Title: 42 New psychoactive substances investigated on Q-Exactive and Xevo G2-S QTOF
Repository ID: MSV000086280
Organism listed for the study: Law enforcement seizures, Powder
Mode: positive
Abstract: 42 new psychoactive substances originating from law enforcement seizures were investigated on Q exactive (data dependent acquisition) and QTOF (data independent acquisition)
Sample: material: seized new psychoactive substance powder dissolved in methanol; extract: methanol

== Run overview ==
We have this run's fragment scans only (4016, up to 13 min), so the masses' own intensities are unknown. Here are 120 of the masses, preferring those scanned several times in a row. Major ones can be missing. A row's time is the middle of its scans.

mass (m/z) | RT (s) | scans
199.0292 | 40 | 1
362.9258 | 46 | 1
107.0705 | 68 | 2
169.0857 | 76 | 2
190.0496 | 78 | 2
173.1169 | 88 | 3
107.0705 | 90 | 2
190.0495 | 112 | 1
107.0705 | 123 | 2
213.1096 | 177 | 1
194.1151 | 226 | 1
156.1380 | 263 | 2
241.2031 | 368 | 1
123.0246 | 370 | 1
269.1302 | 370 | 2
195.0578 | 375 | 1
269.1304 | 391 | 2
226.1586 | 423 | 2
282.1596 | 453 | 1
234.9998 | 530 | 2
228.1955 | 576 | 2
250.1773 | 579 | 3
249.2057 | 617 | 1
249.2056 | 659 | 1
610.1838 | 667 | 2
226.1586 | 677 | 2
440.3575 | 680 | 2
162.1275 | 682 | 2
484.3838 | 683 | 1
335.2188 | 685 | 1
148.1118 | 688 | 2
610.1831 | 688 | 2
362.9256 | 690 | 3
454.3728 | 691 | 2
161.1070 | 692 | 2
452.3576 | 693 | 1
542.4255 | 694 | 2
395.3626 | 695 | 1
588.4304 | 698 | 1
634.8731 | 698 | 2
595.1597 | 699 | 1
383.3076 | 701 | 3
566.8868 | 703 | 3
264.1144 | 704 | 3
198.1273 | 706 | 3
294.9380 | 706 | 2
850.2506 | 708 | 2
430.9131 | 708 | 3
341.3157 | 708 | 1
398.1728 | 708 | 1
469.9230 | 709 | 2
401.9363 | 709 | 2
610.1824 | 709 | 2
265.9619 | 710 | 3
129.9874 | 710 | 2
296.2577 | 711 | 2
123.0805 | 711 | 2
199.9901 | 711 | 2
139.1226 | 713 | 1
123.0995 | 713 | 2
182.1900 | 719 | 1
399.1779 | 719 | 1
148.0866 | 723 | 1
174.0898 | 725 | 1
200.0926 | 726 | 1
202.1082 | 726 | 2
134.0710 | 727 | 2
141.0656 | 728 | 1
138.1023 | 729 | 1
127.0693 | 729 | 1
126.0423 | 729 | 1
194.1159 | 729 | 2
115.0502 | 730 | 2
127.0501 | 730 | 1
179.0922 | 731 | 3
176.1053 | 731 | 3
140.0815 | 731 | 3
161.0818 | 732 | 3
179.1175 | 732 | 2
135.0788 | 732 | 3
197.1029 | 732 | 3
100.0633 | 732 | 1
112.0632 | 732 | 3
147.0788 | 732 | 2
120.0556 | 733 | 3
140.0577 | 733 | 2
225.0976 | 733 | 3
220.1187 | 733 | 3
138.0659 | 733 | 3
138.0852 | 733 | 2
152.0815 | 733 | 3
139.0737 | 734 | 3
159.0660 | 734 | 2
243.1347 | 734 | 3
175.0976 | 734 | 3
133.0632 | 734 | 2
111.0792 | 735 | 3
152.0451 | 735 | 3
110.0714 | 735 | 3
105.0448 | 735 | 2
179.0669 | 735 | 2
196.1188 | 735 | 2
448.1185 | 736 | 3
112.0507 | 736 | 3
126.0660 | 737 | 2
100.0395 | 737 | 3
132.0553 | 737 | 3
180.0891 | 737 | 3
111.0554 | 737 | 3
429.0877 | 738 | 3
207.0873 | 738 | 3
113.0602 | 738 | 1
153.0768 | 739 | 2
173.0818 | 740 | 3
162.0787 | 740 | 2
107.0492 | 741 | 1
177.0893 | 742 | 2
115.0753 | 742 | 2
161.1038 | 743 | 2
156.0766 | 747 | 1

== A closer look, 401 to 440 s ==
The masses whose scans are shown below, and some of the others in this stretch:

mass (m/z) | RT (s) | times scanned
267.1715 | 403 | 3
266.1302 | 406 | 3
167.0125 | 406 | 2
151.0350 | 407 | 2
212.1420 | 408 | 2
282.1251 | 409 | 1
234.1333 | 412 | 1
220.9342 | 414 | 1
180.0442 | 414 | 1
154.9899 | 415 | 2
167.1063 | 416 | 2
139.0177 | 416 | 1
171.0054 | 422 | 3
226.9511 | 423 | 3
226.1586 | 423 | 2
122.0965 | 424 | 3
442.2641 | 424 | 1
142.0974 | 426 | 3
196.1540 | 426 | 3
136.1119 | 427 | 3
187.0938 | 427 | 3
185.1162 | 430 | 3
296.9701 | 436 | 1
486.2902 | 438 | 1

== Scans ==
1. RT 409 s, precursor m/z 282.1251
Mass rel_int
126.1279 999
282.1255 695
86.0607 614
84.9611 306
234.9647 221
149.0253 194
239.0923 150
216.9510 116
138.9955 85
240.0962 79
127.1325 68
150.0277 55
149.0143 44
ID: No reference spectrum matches. No formula scored well. By mass alone: 126.1279 C8H16N+, 86.0607 C4H8NO+.

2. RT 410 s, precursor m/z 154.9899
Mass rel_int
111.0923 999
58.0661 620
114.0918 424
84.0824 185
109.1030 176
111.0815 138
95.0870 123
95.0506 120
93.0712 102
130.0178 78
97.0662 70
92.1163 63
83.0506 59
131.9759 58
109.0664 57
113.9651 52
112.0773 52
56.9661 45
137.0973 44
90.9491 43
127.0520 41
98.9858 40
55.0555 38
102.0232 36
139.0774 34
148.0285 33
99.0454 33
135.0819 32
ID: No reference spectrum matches. No formula scored well.

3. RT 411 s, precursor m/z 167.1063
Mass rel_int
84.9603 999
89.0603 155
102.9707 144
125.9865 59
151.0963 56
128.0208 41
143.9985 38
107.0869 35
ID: Ion formula probably C10H15O2+. Possibly formed in the source. Some main peaks are unassigned, so the spectrum may be mixed.

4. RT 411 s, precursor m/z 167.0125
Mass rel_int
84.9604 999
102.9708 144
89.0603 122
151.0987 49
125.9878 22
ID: Reads as inorganic or metal-containing ion.

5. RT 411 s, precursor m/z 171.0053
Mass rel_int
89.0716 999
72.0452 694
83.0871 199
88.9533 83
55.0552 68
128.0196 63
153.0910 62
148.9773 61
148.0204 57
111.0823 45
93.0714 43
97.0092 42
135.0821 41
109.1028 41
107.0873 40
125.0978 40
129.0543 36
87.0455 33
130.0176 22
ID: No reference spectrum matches. No formula scored well.

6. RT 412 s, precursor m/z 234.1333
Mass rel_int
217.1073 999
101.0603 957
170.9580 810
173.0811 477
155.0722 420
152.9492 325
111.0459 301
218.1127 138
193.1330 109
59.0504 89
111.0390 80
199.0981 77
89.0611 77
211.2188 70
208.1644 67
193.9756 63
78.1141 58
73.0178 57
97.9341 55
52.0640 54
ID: Tentatively Lactone G (AA-DEG), O=C1CCCCC(=O)OCCOCCO1 (C10H16O5, [M+NH4]+).
Ranked candidates for C10H16O5 [M+NH4]+: Lactone G (AA-DEG), O=C1CCCCC(=O)OCCOCCO1: 0.63; something else: 0.37
Peak assignments: 59.0504 = C3H7O+; 89.0611 = C4H9O2+; 101.0603 = C5H9O2+; 155.0722 = C8H11O3+; 173.0811 = C8H13O4+ loss of C2H7NO; 199.0981 = C10H15O4+ loss of H2O + NH3; 217.1073 = C10H17O5+ loss of NH3

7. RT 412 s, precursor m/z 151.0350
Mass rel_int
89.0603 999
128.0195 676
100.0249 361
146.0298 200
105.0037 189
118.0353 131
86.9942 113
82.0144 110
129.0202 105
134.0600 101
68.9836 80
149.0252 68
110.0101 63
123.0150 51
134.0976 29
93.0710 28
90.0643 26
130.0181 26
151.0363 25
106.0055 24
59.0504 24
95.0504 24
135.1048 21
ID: Reads as magnesium adduct ion (MgC5H7N2O2+). This scan alone may not settle the call.

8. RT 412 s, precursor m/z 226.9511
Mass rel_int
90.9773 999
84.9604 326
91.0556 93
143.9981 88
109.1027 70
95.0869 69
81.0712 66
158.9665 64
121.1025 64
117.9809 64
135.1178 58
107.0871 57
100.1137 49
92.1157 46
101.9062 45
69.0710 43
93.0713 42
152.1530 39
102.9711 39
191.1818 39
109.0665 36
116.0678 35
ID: Reads as salt cluster ion.

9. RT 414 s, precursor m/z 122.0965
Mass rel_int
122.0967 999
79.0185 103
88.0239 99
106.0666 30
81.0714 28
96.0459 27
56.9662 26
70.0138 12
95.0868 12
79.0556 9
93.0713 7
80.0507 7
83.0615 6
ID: C8H12N+; most likely C8H11N as [M+H]+. No structure assigned.

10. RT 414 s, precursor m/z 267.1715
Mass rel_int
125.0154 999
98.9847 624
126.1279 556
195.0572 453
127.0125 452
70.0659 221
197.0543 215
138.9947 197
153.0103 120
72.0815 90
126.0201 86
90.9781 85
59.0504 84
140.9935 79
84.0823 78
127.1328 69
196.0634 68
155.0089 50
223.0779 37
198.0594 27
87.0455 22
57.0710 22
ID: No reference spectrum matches. No formula scored well. By mass alone: 126.1279 C8H16N+, 84.0823 C5H10N+, 72.0815 C4H10N+, 70.0659 C4H8N+, 59.0504 C3H7O+.

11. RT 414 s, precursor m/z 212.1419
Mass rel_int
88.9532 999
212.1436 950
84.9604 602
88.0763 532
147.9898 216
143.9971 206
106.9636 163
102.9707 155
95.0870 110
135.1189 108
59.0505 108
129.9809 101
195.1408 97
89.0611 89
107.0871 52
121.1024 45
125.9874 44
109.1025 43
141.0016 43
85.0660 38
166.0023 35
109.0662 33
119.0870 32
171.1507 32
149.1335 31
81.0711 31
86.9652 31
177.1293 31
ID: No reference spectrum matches. No formula scored well. By mass alone: 107.0871 C8H11+, 95.0870 C7H11+, 89.0611 C4H9O2+, 88.0763 C4H10NO+, 59.0505 C3H7O+.

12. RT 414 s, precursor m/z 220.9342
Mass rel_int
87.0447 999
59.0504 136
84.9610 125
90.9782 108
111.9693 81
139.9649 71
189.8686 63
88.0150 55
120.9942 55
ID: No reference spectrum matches. No formula scored well.

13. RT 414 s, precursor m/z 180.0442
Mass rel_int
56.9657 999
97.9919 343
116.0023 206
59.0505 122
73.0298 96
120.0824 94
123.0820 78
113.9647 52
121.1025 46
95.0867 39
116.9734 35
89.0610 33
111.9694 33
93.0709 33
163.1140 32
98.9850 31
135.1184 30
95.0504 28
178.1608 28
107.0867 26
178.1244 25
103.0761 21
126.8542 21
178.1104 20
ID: Reads as calcium adduct ion (CaC6H10N3O+).

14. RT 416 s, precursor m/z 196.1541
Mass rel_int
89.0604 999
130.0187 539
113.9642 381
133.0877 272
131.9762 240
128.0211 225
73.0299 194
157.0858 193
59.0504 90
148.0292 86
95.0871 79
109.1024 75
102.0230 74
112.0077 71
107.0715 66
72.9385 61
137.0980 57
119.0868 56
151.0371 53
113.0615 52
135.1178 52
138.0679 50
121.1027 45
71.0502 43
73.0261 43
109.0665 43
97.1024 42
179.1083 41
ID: C8H22NO4+; most likely C8H18O4 as [M+NH4]+. No structure assigned.

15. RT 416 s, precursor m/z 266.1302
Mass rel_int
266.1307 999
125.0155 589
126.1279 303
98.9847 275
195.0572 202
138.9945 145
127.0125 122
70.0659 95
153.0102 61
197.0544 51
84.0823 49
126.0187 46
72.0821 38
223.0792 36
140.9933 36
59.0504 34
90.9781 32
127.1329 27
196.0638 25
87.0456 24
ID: Tentatively 1-(4-chlorophenyl)-2-pyrrolidin-1-ylpentan-1-one, CCCC(C(=O)c1ccc(Cl)cc1)N1CCCC1 (C15H20ClNO, [M+H]+).
Ranked candidates for C15H20ClNO [M+H]+: 1-(4-chlorophenyl)-2-pyrrolidin-1-ylpentan-1-one, CCCC(C(=O)c1ccc(Cl)cc1)N1CCCC1: 0.57; something else: 0.43
Peak assignments: 59.0504 = C3H7O+; 70.0659 = C4H8N+; 72.0821 = C4H10N+; 84.0823 = C5H10N+; 125.0155 = C7H6Cl+; 126.1279 = C8H16N+; 138.9945 = C7H4ClO+; 153.0102 = C8H6ClO+; 195.0572 = C11H12ClO+ loss of C4H9N; 266.1307 = C15H21ClNO+ precursor

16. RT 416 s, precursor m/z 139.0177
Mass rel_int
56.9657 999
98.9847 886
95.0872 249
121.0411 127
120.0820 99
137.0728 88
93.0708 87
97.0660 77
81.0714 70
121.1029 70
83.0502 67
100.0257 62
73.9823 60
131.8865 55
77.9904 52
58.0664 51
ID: Reads as calcium adduct ion (CaC4H7N2O+). This scan alone may not settle the call.

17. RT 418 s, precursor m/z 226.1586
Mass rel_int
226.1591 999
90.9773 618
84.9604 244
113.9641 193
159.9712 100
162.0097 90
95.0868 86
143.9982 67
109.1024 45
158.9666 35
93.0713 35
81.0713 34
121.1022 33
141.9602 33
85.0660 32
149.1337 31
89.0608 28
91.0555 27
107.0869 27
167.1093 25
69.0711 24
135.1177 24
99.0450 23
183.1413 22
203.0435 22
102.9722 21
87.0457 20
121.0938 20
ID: Ion formula probably C14H21NNa+. This ion alone may not settle the call. Some main peaks are unassigned, so the spectrum may be mixed.

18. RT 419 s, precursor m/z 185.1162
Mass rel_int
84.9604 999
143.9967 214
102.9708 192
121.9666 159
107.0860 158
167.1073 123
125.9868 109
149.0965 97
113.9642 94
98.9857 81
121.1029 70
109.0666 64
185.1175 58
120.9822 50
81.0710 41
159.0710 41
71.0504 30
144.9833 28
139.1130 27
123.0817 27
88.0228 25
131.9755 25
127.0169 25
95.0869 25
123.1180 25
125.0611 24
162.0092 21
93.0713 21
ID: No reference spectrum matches. No formula scored well. Precursor loses H2O to 167.1073. By mass alone: 109.0666 C7H9O+, 107.0860 C8H11+.

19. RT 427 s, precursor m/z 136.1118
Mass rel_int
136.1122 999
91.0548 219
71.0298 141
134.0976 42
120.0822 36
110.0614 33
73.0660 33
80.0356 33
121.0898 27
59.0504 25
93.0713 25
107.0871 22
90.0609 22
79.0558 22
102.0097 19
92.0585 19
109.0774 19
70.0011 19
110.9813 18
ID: The ion is C9H14N+.
Peak assignments: 79.0558 = C6H7+ loss of C3H7N; 91.0548 = C7H7+ loss of C2H7N; 93.0713 = C7H9+ loss of C2H5N; 107.0871 = C8H11+ loss of CH3N; 120.0822 = C8H10N+ loss of CH4; 136.1122 = C9H14N+ precursor

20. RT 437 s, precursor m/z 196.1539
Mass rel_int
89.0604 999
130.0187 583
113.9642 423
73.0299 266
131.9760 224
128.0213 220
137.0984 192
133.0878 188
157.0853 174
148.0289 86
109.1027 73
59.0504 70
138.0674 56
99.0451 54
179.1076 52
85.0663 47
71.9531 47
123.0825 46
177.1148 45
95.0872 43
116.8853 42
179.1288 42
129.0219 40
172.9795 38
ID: C8H22NO4+; most likely C8H18O4 as [M+NH4]+. No structure assigned. Some main peaks are unassigned, so the spectrum may be mixed.

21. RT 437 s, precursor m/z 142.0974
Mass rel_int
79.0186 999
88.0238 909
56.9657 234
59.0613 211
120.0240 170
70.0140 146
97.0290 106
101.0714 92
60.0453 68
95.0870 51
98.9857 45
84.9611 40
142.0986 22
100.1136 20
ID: C6H12N3O+; most likely C6H11N3O as [M+H]+. No structure assigned. Some main peaks are unassigned, so the spectrum may be mixed.

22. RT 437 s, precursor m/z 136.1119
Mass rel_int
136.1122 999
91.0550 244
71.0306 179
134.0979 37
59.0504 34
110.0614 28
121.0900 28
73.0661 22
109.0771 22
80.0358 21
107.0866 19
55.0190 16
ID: The ion is C9H14N+.

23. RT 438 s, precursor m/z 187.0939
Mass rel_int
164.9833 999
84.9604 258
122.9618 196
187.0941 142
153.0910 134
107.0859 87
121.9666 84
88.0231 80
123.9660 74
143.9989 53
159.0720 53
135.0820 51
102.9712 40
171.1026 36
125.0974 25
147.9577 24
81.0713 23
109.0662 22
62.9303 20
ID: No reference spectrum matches. No formula scored well.

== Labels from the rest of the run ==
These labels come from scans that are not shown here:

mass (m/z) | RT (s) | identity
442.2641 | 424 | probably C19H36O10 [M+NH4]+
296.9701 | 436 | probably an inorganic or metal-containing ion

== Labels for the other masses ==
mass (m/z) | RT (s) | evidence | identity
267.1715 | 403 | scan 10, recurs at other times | no label (perhaps background, or a peak's tail)
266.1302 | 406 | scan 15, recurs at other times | tentatively 1-(4-chlorophenyl)-2-pyrrolidin-1-ylpentan-1-one, C15H20ClNO [M+H]+ (perhaps background, or a peak's tail)
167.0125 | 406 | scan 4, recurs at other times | probably an inorganic or metal-containing ion (perhaps background, or a peak's tail)
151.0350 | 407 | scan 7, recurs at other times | probably a magnesium adduct ion (perhaps background, or a peak's tail)
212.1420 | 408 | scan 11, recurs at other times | no label (perhaps background, or a peak's tail)
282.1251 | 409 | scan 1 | no label
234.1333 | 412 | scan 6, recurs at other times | tentatively Lactone G (AA-DEG), C10H16O5 [M+NH4]+, usually a lab contaminant (perhaps background, or a peak's tail)
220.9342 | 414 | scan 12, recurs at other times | no label (perhaps background, or a peak's tail)
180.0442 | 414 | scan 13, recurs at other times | probably a calcium adduct ion (perhaps background, or a peak's tail)
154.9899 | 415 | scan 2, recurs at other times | no label (perhaps background, or a peak's tail)
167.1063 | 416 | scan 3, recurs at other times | tentatively C10H15O2+ (the spectrum may be mixed) (perhaps background, or a peak's tail)
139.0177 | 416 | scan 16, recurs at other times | probably a calcium adduct ion (perhaps background, or a peak's tail)
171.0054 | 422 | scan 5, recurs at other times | no label (perhaps background, or a peak's tail)
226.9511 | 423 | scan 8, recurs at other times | probably a salt cluster ion (perhaps background, or a peak's tail)
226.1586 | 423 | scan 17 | tentatively C14H21NNa+ (the spectrum may be mixed)
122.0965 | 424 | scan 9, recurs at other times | probably C8H11N [M+H]+ (perhaps background, or a peak's tail)
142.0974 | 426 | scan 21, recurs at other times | probably C6H11N3O [M+H]+ (the spectrum may be mixed) (perhaps background, or a peak's tail)
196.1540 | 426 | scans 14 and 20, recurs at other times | probably C8H18O4 [M+NH4]+ (perhaps background, or a peak's tail)
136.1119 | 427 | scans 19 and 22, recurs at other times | C9H14N+ (perhaps background, or a peak's tail)
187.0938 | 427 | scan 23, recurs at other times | no label (perhaps background, or a peak's tail)
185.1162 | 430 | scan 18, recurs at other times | no label (perhaps background, or a peak's tail)
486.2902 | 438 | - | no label